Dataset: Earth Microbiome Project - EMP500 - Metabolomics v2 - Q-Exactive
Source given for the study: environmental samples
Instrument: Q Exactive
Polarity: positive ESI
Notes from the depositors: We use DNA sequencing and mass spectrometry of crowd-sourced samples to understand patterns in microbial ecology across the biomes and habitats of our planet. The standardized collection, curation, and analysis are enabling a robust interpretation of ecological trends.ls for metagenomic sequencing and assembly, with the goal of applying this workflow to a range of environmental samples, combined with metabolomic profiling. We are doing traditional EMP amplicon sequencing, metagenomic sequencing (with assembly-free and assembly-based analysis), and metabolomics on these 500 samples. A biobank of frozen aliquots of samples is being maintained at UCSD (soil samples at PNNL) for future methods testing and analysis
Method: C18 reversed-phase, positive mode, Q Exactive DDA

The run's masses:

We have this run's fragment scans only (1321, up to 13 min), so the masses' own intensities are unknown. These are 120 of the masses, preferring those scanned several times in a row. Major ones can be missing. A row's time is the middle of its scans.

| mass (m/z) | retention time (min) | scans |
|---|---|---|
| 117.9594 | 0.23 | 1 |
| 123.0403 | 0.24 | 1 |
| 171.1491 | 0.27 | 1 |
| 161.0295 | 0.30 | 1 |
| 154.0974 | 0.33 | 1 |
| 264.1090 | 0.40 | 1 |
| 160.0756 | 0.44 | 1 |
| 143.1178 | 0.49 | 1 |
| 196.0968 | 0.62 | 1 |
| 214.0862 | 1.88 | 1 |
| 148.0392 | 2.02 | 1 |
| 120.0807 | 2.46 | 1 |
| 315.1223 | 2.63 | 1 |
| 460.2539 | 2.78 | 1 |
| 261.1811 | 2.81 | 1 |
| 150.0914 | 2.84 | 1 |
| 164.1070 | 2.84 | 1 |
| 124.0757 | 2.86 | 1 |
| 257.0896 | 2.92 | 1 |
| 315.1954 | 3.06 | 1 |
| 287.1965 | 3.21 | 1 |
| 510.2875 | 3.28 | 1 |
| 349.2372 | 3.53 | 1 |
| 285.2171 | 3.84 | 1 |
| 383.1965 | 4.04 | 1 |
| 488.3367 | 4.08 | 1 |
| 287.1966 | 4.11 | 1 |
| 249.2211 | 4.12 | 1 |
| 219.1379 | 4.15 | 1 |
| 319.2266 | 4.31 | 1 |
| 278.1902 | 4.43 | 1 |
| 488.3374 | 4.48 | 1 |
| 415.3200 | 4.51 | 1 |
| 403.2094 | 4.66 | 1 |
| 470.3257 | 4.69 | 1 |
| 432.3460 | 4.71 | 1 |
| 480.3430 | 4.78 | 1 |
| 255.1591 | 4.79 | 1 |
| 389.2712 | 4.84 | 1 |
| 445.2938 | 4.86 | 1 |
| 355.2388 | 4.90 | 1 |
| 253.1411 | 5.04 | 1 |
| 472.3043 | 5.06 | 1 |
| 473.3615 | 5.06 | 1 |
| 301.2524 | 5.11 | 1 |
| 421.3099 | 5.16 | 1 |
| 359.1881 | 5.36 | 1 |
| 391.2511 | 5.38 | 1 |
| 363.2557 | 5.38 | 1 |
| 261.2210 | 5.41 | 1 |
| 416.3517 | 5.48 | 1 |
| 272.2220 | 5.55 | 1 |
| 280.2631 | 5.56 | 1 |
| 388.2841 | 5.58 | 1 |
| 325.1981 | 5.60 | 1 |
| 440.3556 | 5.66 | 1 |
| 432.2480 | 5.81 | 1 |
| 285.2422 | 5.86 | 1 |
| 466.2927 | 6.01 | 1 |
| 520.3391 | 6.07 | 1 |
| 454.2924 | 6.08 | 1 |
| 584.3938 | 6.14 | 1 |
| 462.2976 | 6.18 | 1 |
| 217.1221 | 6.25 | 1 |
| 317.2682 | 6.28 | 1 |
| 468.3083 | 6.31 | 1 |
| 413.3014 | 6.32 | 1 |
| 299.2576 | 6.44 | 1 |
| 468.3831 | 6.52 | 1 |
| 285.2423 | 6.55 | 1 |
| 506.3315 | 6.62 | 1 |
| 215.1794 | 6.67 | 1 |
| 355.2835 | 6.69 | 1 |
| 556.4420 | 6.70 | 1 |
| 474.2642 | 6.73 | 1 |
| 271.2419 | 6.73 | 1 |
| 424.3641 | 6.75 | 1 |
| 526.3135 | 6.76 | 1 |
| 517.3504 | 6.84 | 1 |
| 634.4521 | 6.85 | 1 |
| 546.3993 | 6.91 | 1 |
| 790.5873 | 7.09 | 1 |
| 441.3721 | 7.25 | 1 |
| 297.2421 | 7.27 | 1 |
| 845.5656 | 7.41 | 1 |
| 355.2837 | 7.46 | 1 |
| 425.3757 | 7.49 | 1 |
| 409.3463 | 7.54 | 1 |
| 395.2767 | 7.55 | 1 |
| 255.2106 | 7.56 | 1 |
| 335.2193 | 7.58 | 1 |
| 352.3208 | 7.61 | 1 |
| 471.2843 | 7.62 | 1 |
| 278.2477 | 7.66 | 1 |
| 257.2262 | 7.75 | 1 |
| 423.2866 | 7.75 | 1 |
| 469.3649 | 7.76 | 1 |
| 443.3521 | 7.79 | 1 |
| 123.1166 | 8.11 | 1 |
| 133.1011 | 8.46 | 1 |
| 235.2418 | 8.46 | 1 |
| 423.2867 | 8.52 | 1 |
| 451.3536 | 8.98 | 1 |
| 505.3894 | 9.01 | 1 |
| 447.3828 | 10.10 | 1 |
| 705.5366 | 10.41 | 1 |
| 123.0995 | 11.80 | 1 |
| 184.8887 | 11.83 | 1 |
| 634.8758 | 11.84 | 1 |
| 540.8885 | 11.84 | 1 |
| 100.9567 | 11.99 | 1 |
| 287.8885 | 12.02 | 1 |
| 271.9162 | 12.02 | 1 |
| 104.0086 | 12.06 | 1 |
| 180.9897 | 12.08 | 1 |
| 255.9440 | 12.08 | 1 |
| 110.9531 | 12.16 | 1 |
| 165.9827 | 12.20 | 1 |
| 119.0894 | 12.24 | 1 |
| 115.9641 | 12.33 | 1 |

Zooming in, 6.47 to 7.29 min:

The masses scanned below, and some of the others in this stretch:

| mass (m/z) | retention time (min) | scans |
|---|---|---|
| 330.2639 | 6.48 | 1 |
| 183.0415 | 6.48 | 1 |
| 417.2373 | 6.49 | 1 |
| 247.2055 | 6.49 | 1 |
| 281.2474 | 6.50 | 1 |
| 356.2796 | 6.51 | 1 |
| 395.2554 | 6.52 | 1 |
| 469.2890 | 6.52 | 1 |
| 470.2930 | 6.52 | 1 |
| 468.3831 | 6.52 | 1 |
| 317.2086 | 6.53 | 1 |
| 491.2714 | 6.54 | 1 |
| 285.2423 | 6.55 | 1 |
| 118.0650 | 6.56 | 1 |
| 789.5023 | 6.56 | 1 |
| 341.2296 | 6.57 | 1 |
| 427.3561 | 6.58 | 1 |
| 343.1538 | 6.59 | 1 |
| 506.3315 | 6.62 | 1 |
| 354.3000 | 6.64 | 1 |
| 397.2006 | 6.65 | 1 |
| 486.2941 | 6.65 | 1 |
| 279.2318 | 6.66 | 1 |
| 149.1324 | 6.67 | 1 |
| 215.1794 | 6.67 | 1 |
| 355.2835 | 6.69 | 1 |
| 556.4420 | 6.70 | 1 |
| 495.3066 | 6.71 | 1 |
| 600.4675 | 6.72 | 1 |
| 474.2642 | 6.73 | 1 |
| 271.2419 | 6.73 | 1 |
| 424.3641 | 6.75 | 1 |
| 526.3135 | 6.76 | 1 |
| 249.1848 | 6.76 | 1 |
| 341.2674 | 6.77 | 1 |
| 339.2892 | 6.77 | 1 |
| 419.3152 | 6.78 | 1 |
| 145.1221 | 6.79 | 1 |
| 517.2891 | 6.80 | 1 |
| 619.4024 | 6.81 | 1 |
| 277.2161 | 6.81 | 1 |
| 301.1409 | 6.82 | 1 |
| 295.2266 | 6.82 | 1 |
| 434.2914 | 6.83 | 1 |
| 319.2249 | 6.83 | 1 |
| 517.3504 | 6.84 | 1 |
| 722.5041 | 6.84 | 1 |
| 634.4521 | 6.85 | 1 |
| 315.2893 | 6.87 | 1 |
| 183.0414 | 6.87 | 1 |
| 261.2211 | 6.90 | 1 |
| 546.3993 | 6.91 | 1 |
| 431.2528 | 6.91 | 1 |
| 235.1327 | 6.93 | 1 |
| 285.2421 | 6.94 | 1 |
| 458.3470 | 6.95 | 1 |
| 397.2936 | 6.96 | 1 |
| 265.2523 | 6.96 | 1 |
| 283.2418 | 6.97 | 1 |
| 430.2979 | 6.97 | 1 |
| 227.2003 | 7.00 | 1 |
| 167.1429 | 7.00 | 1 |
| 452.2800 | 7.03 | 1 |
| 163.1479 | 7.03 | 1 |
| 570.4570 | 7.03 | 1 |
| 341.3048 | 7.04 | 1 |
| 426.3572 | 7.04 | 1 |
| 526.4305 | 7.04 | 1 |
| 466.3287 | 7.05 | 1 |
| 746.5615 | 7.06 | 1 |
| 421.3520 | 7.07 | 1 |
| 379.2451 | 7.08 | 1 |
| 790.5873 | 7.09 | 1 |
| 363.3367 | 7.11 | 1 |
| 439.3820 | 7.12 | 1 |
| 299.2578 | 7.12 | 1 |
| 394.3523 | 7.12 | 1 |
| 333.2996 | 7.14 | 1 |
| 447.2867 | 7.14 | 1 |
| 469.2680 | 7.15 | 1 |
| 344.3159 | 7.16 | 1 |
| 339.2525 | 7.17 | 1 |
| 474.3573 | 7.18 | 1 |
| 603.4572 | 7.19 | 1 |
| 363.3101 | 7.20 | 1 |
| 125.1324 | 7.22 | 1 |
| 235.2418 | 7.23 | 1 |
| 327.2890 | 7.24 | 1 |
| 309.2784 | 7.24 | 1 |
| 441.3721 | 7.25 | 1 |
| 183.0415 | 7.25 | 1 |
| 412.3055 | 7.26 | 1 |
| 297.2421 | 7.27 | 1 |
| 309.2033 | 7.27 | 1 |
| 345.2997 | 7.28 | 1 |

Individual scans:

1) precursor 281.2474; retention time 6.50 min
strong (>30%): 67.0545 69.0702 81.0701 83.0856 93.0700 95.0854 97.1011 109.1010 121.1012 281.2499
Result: Composition C18H33O2+; not identified further.
Peak assignments:
67.0545 C5H7+
69.0702 C5H9+
81.0701 C6H9+
83.0856 C6H11+
93.0700 C7H9+
95.0854 C7H11+
97.1011 C7H13+
109.1010 C8H13+
281.2499 C18H33O2+ (precursor)

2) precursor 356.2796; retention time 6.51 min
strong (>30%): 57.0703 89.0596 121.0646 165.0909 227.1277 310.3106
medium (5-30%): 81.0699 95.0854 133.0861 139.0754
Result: [M+NH4]+ of C20H34O4; best candidate, uncertain: CC(C)(C)CC(C)(C)c1ccc(OCCOCCOCCO)cc1.
Candidates for C20H34O4 [M+NH4]+, with the chance of each:
0.64 CC(C)(C)CC(C)(C)c1ccc(OCCOCCOCCO)cc1
0.36 other
Peak assignments:
57.0703 C4H9+
81.0699 C6H9+
95.0854 C7H11+
121.0646 C8H9O+
139.0754 C8H11O2+
165.0909 C10H13O2+
227.1277 C12H19O4+

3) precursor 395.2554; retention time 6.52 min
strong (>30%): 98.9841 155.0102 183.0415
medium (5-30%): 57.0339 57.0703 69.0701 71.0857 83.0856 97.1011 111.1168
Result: Tentatively the lipid LPA O-16:1 (C19H39O6P, [M+H]+).
Peak assignments:
57.0339 C3H5O+
57.0703 C4H9+
69.0701 C5H9+
71.0857 C5H11+
83.0856 C6H11+
97.1011 C7H13+
98.9841 H4O4P+
111.1168 C8H15+
155.0102 C3H8O5P+
183.0415 C5H12O5P+

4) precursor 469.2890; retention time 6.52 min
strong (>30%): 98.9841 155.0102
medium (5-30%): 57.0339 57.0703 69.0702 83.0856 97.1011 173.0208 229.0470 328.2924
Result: Low-mass fragments fit 97.1011 C7H13+, 83.0856 C6H11+, 69.0702 C5H9+, 57.0703 C4H9+, 57.0339 C3H5O+.

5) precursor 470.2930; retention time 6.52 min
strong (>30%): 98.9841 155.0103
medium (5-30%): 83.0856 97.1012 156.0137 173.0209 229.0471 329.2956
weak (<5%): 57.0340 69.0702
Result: Tentative composition C25H44NO5S+. This ion alone may not settle the call. Much of the strong signal is not assigned to this ion.

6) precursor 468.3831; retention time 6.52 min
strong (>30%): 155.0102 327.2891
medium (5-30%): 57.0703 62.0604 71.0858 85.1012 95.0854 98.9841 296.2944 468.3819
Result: Composition C31H50NO2+; not identified further. This ion alone may not settle the call.

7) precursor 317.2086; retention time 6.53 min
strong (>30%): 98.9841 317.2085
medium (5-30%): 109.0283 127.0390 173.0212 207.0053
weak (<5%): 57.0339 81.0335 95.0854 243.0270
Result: C18H30NaO3+; most likely C18H30O3 as [M+Na]+. No structure assigned. A better scan would help confirm this.
Peak assignments:
57.0339 C3H5O+
81.0335 C5H5O+
95.0854 C7H11+
109.0283 C6H5O2+
127.0390 C6H7O3+
317.2085 C18H30NaO3+ (precursor)

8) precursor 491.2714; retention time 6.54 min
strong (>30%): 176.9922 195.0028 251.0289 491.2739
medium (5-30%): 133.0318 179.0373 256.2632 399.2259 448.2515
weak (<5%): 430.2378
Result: No confident match or formula.

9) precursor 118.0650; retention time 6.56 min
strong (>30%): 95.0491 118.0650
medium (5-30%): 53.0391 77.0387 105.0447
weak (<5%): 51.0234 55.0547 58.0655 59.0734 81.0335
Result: Tentative composition C8H8N+.

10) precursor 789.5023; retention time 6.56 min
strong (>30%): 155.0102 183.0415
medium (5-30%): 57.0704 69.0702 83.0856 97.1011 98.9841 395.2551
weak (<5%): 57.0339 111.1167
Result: Appears at about the same time as scan 3, and the two masses fit one molecule, C19H39O6P, as [M+H]+ there and [2M+H]+ here. From this scan alone: Low-mass fragments fit 97.1011 C7H13+, 83.0856 C6H11+, 69.0702 C5H9+.

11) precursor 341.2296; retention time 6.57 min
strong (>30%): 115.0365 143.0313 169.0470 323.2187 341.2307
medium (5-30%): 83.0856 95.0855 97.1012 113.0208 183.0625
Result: Neutral losses: H2O to 323.2187. Ranked ion formulas (unconfirmed): C17H34NaO5+ 0.56. If right, neutral C17H34O5, [M+Na]+. If C17H34NaO5+: assigned ions: 323.2187 C17H32NaO4+, 183.0625 C7H12NaO4+, 169.0470 C6H10NaO4+, 143.0313 C4H8NaO4+, 115.0365 C3H8NaO3+, 113.0208 C3H6NaO3+, 97.1012 C7H13+, 95.0855 C7H11+, 83.0856 C6H11+.

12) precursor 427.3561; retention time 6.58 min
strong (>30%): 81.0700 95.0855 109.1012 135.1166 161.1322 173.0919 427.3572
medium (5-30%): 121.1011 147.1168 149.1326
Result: Composition C29H47O2+; not identified further.
Peak assignments:
81.0700 C6H9+
95.0855 C7H11+
109.1012 C8H13+
135.1166 C10H15+
147.1168 C11H15+
149.1326 C11H17+
161.1322 C12H17+
427.3572 C29H47O2+ (precursor)

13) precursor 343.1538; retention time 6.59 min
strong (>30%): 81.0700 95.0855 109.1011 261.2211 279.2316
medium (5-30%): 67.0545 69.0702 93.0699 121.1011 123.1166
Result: Composition C20H23O5+; not identified further. This ion alone may not settle the call.
Peak assignments:
67.0545 C5H7+
69.0702 C5H9+
81.0700 C6H9+
93.0699 C7H9+
95.0855 C7H11+
109.1011 C8H13+
123.1166 C9H15+

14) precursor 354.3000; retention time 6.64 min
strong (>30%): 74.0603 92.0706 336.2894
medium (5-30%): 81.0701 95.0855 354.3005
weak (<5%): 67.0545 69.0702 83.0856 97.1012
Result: Probably FA 18:2 amide of serinol, C21H39NO3, as [M+H]+.
Peak assignments:
69.0702 C5H9+
74.0603 C3H8NO+
81.0701 C6H9+
92.0706 C3H10NO2+
95.0855 C7H11+
336.2894 C21H38NO2+ loss of H2O
354.3005 C21H40NO3+ (precursor)

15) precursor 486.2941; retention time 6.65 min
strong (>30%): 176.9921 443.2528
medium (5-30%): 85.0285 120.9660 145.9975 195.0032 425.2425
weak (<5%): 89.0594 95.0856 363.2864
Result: Probably LPE O-18:2, C23H46NO6P, as [M+Na]+.
Peak assignments:
85.0285 C4H5O2+
145.9975 C2H6NNaO3P+
176.9921 C3H7NaO5P+
195.0032 C3H9NaO6P+
425.2425 C21H39NaO5P+ loss of C2H7NO
443.2528 C21H41NaO6P+ loss of C2H5N

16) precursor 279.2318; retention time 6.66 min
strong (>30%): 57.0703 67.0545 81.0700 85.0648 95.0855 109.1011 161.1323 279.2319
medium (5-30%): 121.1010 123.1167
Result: Composition C18H31O2+; not identified further. May be an in-source fragment.
Peak assignments:
57.0703 C4H9+
67.0545 C5H7+
81.0700 C6H9+
85.0648 C5H9O+
95.0855 C7H11+
109.1011 C8H13+
123.1167 C9H15+
161.1323 C12H17+
279.2319 C18H31O2+ (precursor)

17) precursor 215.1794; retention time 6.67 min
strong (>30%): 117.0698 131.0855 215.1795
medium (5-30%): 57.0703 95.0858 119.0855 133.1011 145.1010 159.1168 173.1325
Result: Composition C16H23+; not identified further.
Peak assignments:
57.0703 C4H9+
95.0858 C7H11+
117.0698 C9H9+ loss of C7H14
119.0855 C9H11+ loss of C7H12
131.0855 C10H11+ loss of C6H12
133.1011 C10H13+ loss of C6H10
145.1010 C11H13+ loss of C5H10
159.1168 C12H15+ loss of C4H8
173.1325 C13H17+ loss of C3H6
215.1795 C16H23+ (precursor)

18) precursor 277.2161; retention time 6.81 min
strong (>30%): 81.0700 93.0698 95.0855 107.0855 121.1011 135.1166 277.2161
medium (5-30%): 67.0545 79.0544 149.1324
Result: Composition C18H29O2+; not identified further.
Peak assignments:
67.0545 C5H7+
79.0544 C6H7+
81.0700 C6H9+
93.0698 C7H9+
95.0855 C7H11+
107.0855 C8H11+
135.1166 C10H15+
149.1324 C11H17+
277.2161 C18H29O2+ (precursor)

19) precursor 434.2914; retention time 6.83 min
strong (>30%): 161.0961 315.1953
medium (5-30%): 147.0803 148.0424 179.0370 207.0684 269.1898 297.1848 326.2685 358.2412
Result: C25H40NO5+; most likely C25H36O5 as [M+NH4]+. No structure assigned. Likely class: Prenol lipids.
Peak assignments:
147.0803 C10H11O+
161.0961 C11H13O+
207.0684 C14H9NO+•
269.1898 C19H25O+
315.1953 C20H27O3+
326.2685 C19H36NO3+

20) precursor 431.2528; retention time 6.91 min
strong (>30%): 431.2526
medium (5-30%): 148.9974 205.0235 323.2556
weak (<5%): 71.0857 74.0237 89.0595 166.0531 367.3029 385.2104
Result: C20H41NaO6P+; most likely C20H41O6P as [M+Na]+. No structure assigned.
Peak assignments:
71.0857 C5H11+
89.0595 C4H9O2+
148.9974 C2H7NaO4P+
205.0235 C5H11NaO5P+
323.2556 C18H36NaO3+
385.2104 C18H35NaO5P+ loss of C2H6O
431.2526 C20H41NaO6P+ (precursor)

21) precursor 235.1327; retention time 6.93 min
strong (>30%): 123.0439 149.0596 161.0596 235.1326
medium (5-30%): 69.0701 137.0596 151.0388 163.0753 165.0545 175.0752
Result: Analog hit: Zeranol | CC1CCCC(O)CCCCCc2cc(O)cc(O)c2C(=O)O1 | [M+H-H2O]+ | delta -70.0419 | -C4H6O. Ion formula C14H19O3+. The formula is firmer than the structure.
Peak assignments:
69.0701 C5H9+
123.0439 C7H7O2+
137.0596 C8H9O2+ loss of C6H10O
149.0596 C9H9O2+ loss of C5H10O
161.0596 C10H9O2+ loss of C4H10O
163.0753 C10H11O2+ loss of C4H8O
165.0545 C9H9O3+ loss of C5H10
175.0752 C11H11O2+ loss of C3H8O
235.1326 C14H19O3+ (precursor)

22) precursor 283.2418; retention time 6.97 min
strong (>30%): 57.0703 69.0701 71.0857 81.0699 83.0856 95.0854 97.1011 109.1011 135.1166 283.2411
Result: Tentative composition C21H31+.
Peak assignments:
57.0703 C4H9+
69.0701 C5H9+
71.0857 C5H11+
81.0699 C6H9+
83.0856 C6H11+
95.0854 C7H11+
97.1011 C7H13+
109.1011 C8H13+
135.1166 C10H15+
283.2411 C21H31+ (precursor)

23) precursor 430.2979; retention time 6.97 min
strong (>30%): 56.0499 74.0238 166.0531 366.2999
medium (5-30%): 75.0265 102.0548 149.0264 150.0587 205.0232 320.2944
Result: C23H44NO4S+; most likely C23H43NO4S as [M+H]+. No structure assigned.
Peak assignments:
56.0499 C3H6N+
74.0238 C2H4NO2+
75.0265 C3H7S+
102.0548 C4H8NO2+
149.0264 C5H9O3S+
150.0587 C5H12NO2S+
166.0531 C5H12NO3S+
320.2944 C21H38NO+
366.2999 C22H40NO3+ loss of CH4OS

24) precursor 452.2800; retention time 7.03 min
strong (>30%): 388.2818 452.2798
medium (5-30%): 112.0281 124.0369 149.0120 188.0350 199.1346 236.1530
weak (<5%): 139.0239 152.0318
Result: Appears at about the same time as scan 23, and the two masses fit one molecule, C23H43NO4S, as [M+H]+ there and [M+Na]+ here. The ion is then C23H43NNaO4S+.
Peak assignments:
124.0369 C4H7NNaO2+
152.0318 C5H7NNaO3+
199.1346 C14H17N+•
388.2818 C22H39NNaO3+ loss of CH4OS
452.2798 C23H43NNaO4S+ (precursor)

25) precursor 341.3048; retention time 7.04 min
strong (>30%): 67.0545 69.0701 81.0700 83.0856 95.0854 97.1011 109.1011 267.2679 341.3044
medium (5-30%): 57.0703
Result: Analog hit: MG 18:1 | [M+H-H2O]+ | delta +2.0157 | +H2. That gives C21H41O3+. Reads as two more hydrogens (a reduced form). Treat the relationship as a lead only.
Peak assignments:
57.0703 C4H9+
67.0545 C5H7+
69.0701 C5H9+
81.0700 C6H9+
83.0856 C6H11+
95.0854 C7H11+
97.1011 C7H13+
109.1011 C8H13+
267.2679 C18H35O+ loss of C3H6O2
341.3044 C21H41O3+ (precursor)

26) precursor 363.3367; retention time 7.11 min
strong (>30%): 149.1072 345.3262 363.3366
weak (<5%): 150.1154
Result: C23H43N2O+; most likely C23H42N2O as [M+H]+. No structure assigned.
Peak assignments:
149.1072 C9H13N2+
345.3262 C23H41N2+ loss of H2O
363.3366 C23H43N2O+ (precursor)

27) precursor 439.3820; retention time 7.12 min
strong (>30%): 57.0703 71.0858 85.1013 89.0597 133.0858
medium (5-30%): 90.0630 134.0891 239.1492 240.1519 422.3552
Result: C23H52NO6+; most likely C23H48O6 as [M+NH4]+. No structure assigned. The selected precursor is its M+1 isotope peak.

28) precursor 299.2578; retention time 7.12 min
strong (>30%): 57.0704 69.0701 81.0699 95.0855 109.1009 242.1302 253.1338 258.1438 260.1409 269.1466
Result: C18H35O3+; most likely C18H34O3 as [M+H]+. No structure assigned.
Peak assignments:
57.0704 C4H9+
69.0701 C5H9+
81.0699 C6H9+
95.0855 C7H11+
109.1009 C8H13+

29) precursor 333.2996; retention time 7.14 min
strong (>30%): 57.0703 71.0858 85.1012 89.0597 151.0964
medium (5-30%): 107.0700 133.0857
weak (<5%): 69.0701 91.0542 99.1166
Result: [M+H]+ of C19H40O4; a weak lead is 2-[2-(2-tridecoxyethoxy)ethoxy]ethanol, CCCCCCCCCCCCCOCCOCCOCCO or something close to it. Likely class: Organooxygen compounds.
Peak assignments:
57.0703 C4H9+
71.0858 C5H11+
85.1012 C6H13+
91.0542 C7H7+
99.1166 C7H15+
107.0700 C4H11O3+
151.0964 C6H15O4+

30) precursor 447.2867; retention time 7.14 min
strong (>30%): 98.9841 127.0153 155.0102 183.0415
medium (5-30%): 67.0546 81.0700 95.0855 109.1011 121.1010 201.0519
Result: Tentative composition C28H40NaO3+. This ion alone may not settle the call.
Peak assignments:
67.0546 C5H7+
81.0700 C6H9+
95.0855 C7H11+
109.1011 C8H13+
127.0153 C7H4NaO+
183.0415 C10H8NaO2+
201.0519 C10H10NaO3+

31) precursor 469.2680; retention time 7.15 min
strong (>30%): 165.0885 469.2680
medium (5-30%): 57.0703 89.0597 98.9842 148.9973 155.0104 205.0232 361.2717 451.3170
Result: Low-mass fragments fit 89.0597 C4H9O2+, 57.0703 C4H9+.

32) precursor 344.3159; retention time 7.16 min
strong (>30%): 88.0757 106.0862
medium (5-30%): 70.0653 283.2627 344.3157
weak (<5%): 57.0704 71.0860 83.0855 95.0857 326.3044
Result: [M+H]+ of C20H41NO3; probably N,N-bis(2-hydroxyethyl)hexadecanamide, CCCCCCCCCCCCCCCC(=O)N(CCO)CCO or a near isomer.
Peak assignments:
70.0653 C4H8N+
88.0757 C4H10NO+
106.0862 C4H12NO2+
283.2627 C18H35O2+ loss of C2H7NO
344.3157 C20H42NO3+ (precursor)

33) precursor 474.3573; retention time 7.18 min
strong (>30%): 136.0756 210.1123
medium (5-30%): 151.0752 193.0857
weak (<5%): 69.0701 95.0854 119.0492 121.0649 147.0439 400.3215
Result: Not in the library, but it fragments like FA 18:1 amide of tyrosine offset by +28.0313 = +C2H4. Likely C29H47NO4, observed as [M+H]+. Likely change: C2H4 more (chain two carbons longer, or two methyls). The formula is firmer than the structure.
Peak assignments:
69.0701 C5H9+
95.0854 C7H11+
119.0492 C8H7O+
121.0649 C8H9O+
136.0756 C8H10NO+
147.0439 C9H7O2+
151.0752 C9H11O2+
193.0857 C11H13O3+
210.1123 C11H16NO3+

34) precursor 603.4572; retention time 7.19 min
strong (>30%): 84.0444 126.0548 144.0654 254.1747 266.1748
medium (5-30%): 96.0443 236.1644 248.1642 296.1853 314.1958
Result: Tentative composition C32H63N2O8+.
Peak assignments:
84.0444 C4H6NO+
96.0443 C5H6NO+
126.0548 C6H8NO2+
144.0654 C6H10NO3+
236.1644 C14H22NO2+
248.1642 C15H22NO2+
254.1747 C14H24NO3+
266.1748 C15H24NO3+
296.1853 C16H26NO4+
314.1958 C16H28NO5+

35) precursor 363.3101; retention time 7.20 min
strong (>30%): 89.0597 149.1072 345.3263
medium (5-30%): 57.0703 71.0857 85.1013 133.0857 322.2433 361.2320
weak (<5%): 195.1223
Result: Composition C20H43O5+; not identified further. Much of the strong signal is not assigned to this ion.

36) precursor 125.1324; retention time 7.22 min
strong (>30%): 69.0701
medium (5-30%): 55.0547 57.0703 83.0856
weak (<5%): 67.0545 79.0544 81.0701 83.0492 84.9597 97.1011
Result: Composition C9H17+; not identified further.
Peak assignments:
55.0547 C4H7+ loss of C5H10
57.0703 C4H9+ loss of C5H8
69.0701 C5H9+ loss of C4H8
83.0856 C6H11+ loss of C3H6

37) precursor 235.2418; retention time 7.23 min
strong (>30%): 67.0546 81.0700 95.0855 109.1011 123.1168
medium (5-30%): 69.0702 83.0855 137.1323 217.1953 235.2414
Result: Composition C17H31+; not identified further.
Candidates, with the chance of each:
0.10 heptadeca-8,10-dien-7-ol, CCCCCCC=CC=CC(O)CCCCCC as [M+H-H2O]+
0.10 heptadeca-9,11-dien-8-ol, CCCCCC=CC=CC(O)CCCCCCC as [M+H-H2O]+
0.10 heptadeca-7,9-dien-6-ol, CCCCCCCC=CC=CC(O)CCCCC as [M+H-H2O]+
0.08 3Z,6Z,9Z-Heptadecatriene, CCC=CCC=CCC=CCCCCCCC as [M+H]+
0.62 other
Peak assignments:
67.0546 C5H7+
69.0702 C5H9+
81.0700 C6H9+
83.0855 C6H11+
95.0855 C7H11+
109.1011 C8H13+
123.1168 C9H15+
137.1323 C10H17+ loss of C7H14
235.2414 C17H31+ (precursor)

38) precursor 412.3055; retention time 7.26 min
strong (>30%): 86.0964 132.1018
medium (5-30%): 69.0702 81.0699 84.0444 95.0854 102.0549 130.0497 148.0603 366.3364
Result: C23H42NO5+; most likely C23H41NO5 as [M+H]+. No structure assigned.
Peak assignments:
69.0702 C5H9+
81.0699 C6H9+
84.0444 C4H6NO+
86.0964 C5H12N+
95.0854 C7H11+
102.0549 C4H8NO2+
130.0497 C5H8NO3+
132.1018 C6H14NO2+
148.0603 C5H10NO4+

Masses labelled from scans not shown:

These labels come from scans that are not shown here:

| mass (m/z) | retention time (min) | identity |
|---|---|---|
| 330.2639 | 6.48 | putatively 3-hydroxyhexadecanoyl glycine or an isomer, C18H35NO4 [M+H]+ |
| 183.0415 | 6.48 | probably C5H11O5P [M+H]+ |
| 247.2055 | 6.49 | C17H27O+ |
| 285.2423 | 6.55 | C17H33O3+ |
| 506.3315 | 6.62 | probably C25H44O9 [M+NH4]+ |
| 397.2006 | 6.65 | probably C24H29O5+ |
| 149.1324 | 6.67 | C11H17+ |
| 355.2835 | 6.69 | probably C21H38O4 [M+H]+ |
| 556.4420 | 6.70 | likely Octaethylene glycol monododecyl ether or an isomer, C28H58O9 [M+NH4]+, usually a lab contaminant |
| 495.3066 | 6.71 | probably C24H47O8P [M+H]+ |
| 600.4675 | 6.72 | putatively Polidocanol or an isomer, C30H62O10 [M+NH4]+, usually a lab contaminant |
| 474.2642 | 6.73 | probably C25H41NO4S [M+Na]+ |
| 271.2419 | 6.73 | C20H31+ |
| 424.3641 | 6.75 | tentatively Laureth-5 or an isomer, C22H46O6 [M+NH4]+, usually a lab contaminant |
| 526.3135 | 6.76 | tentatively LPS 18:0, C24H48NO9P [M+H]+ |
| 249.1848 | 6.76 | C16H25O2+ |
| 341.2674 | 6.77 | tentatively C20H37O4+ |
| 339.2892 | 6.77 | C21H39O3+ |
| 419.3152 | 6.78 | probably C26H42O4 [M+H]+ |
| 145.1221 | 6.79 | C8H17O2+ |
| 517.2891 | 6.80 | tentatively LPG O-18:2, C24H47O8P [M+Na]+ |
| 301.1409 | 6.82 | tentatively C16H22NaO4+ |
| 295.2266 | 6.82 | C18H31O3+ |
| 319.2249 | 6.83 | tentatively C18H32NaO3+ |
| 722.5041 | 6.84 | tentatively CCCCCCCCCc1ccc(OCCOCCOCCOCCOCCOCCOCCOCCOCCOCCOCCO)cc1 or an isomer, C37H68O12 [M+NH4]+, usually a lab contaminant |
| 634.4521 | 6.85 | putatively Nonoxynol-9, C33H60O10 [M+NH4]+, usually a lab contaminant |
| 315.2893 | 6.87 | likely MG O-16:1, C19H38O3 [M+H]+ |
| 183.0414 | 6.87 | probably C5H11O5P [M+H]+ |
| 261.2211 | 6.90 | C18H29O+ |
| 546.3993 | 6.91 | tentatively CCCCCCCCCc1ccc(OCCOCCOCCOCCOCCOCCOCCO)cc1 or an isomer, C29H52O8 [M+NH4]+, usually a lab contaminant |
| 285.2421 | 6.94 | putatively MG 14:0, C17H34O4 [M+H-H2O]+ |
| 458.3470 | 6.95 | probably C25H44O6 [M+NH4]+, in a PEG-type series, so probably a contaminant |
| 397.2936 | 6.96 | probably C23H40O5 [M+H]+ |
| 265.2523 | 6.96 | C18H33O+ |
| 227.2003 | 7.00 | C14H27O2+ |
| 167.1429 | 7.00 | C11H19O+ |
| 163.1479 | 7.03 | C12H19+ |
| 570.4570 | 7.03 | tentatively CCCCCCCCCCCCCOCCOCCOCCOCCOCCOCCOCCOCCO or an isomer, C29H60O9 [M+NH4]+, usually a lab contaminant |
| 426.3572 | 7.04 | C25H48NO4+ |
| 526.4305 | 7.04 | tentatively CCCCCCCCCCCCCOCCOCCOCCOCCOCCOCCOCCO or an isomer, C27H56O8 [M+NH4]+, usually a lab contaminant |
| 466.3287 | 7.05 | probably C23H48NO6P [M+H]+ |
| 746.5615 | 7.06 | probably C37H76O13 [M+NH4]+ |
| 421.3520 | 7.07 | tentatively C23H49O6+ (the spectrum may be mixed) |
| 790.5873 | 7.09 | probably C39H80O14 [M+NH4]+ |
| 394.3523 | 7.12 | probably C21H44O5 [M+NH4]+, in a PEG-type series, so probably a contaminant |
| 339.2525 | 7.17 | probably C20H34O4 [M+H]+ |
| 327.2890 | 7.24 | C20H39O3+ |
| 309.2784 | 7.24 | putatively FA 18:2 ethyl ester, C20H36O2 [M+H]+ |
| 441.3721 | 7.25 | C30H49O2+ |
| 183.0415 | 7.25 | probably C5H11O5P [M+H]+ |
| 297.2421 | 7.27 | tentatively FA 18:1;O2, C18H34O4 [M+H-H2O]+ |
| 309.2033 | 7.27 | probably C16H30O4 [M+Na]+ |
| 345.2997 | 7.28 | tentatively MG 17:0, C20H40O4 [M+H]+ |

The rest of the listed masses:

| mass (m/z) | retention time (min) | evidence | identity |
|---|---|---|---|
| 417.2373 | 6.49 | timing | probably [M+Na]+ of the molecule that gives 395.2554 (tentatively LPA O-16:1) |
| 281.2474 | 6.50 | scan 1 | C18H33O2+ |
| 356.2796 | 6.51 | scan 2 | tentatively CC(C)(C)CC(C)(C)c1ccc(OCCOCCOCCO)cc1, C20H34O4 [M+NH4]+, usually a lab contaminant |
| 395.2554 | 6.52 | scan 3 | tentatively LPA O-16:1, C19H39O6P [M+H]+ |
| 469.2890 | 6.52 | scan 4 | unknown |
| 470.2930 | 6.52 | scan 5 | tentatively C25H44NO5S+ (the spectrum may be mixed) |
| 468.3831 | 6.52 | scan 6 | probably C31H50NO2+ |
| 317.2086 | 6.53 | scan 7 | probably C18H30O3 [M+Na]+ |
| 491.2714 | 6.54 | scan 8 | unknown |
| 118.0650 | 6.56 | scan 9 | tentatively C8H8N+ |
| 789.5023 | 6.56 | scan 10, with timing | probably [2M+H]+ of the molecule that gives 395.2554 (tentatively LPA O-16:1) |
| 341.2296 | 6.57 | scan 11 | unknown |
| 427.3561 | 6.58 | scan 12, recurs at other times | C29H47O2+ (perhaps background, or a peak's tail) |
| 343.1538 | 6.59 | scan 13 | probably C20H23O5+ |
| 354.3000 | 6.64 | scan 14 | likely FA 18:2 amide of serinol, C21H39NO3 [M+H]+ |
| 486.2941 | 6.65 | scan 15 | likely LPE O-18:2, C23H46NO6P [M+Na]+ |
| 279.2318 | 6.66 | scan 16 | C18H31O2+ |
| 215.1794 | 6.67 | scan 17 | C16H23+ |
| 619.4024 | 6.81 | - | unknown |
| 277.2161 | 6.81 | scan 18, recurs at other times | C18H29O2+ (perhaps background, or a peak's tail) |
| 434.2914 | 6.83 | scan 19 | probably C25H36O5 [M+NH4]+ |
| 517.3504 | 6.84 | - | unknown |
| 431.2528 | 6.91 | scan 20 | probably C20H41O6P [M+Na]+ |
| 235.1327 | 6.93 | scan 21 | C14H19O3+ |
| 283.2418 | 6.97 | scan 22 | tentatively C21H31+ |
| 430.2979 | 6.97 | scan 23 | probably C23H43NO4S [M+H]+ |
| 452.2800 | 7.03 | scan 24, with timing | probably [M+Na]+ of the molecule that gives 430.2979 (C23H43NO4S) |
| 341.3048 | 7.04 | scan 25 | C21H41O3+ |
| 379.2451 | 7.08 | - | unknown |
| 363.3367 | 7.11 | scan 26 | probably C23H42N2O [M+H]+ |
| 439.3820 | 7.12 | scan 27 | perhaps an isotope peak of C23H52NO6+ |
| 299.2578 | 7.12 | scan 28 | probably C18H34O3 [M+H]+ |
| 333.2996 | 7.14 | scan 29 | tentatively 2-[2-(2-tridecoxyethoxy)ethoxy]ethanol or an isomer, C19H40O4 [M+H]+, usually a lab contaminant |
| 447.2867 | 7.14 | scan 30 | tentatively C28H40NaO3+ |
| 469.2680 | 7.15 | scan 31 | unknown |
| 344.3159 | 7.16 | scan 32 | likely N,N-bis(2-hydroxyethyl)hexadecanamide or an isomer, C20H41NO3 [M+H]+, usually a lab contaminant |
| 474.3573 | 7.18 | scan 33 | probably C29H47NO4 [M+H]+ |
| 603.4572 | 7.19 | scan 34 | tentatively C32H63N2O8+ |
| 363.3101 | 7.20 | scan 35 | probably C20H43O5+ (the spectrum may be mixed) |
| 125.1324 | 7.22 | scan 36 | C9H17+ |
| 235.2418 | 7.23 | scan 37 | C17H31+ |
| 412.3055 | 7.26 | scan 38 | probably C23H41NO5 [M+H]+ |

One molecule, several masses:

- At 6.52 min, 3 masses probably come from one molecule, tentatively LPA O-16:1 (C19H39O6P): 395.2554 [M+H]+, 417.2373 [M+Na]+ and 789.5023 [2M+H]+.
- At 6.97 min, 2 masses probably come from one molecule, C23H43NO4S: 430.2979 [M+H]+ and 452.2800 [M+Na]+.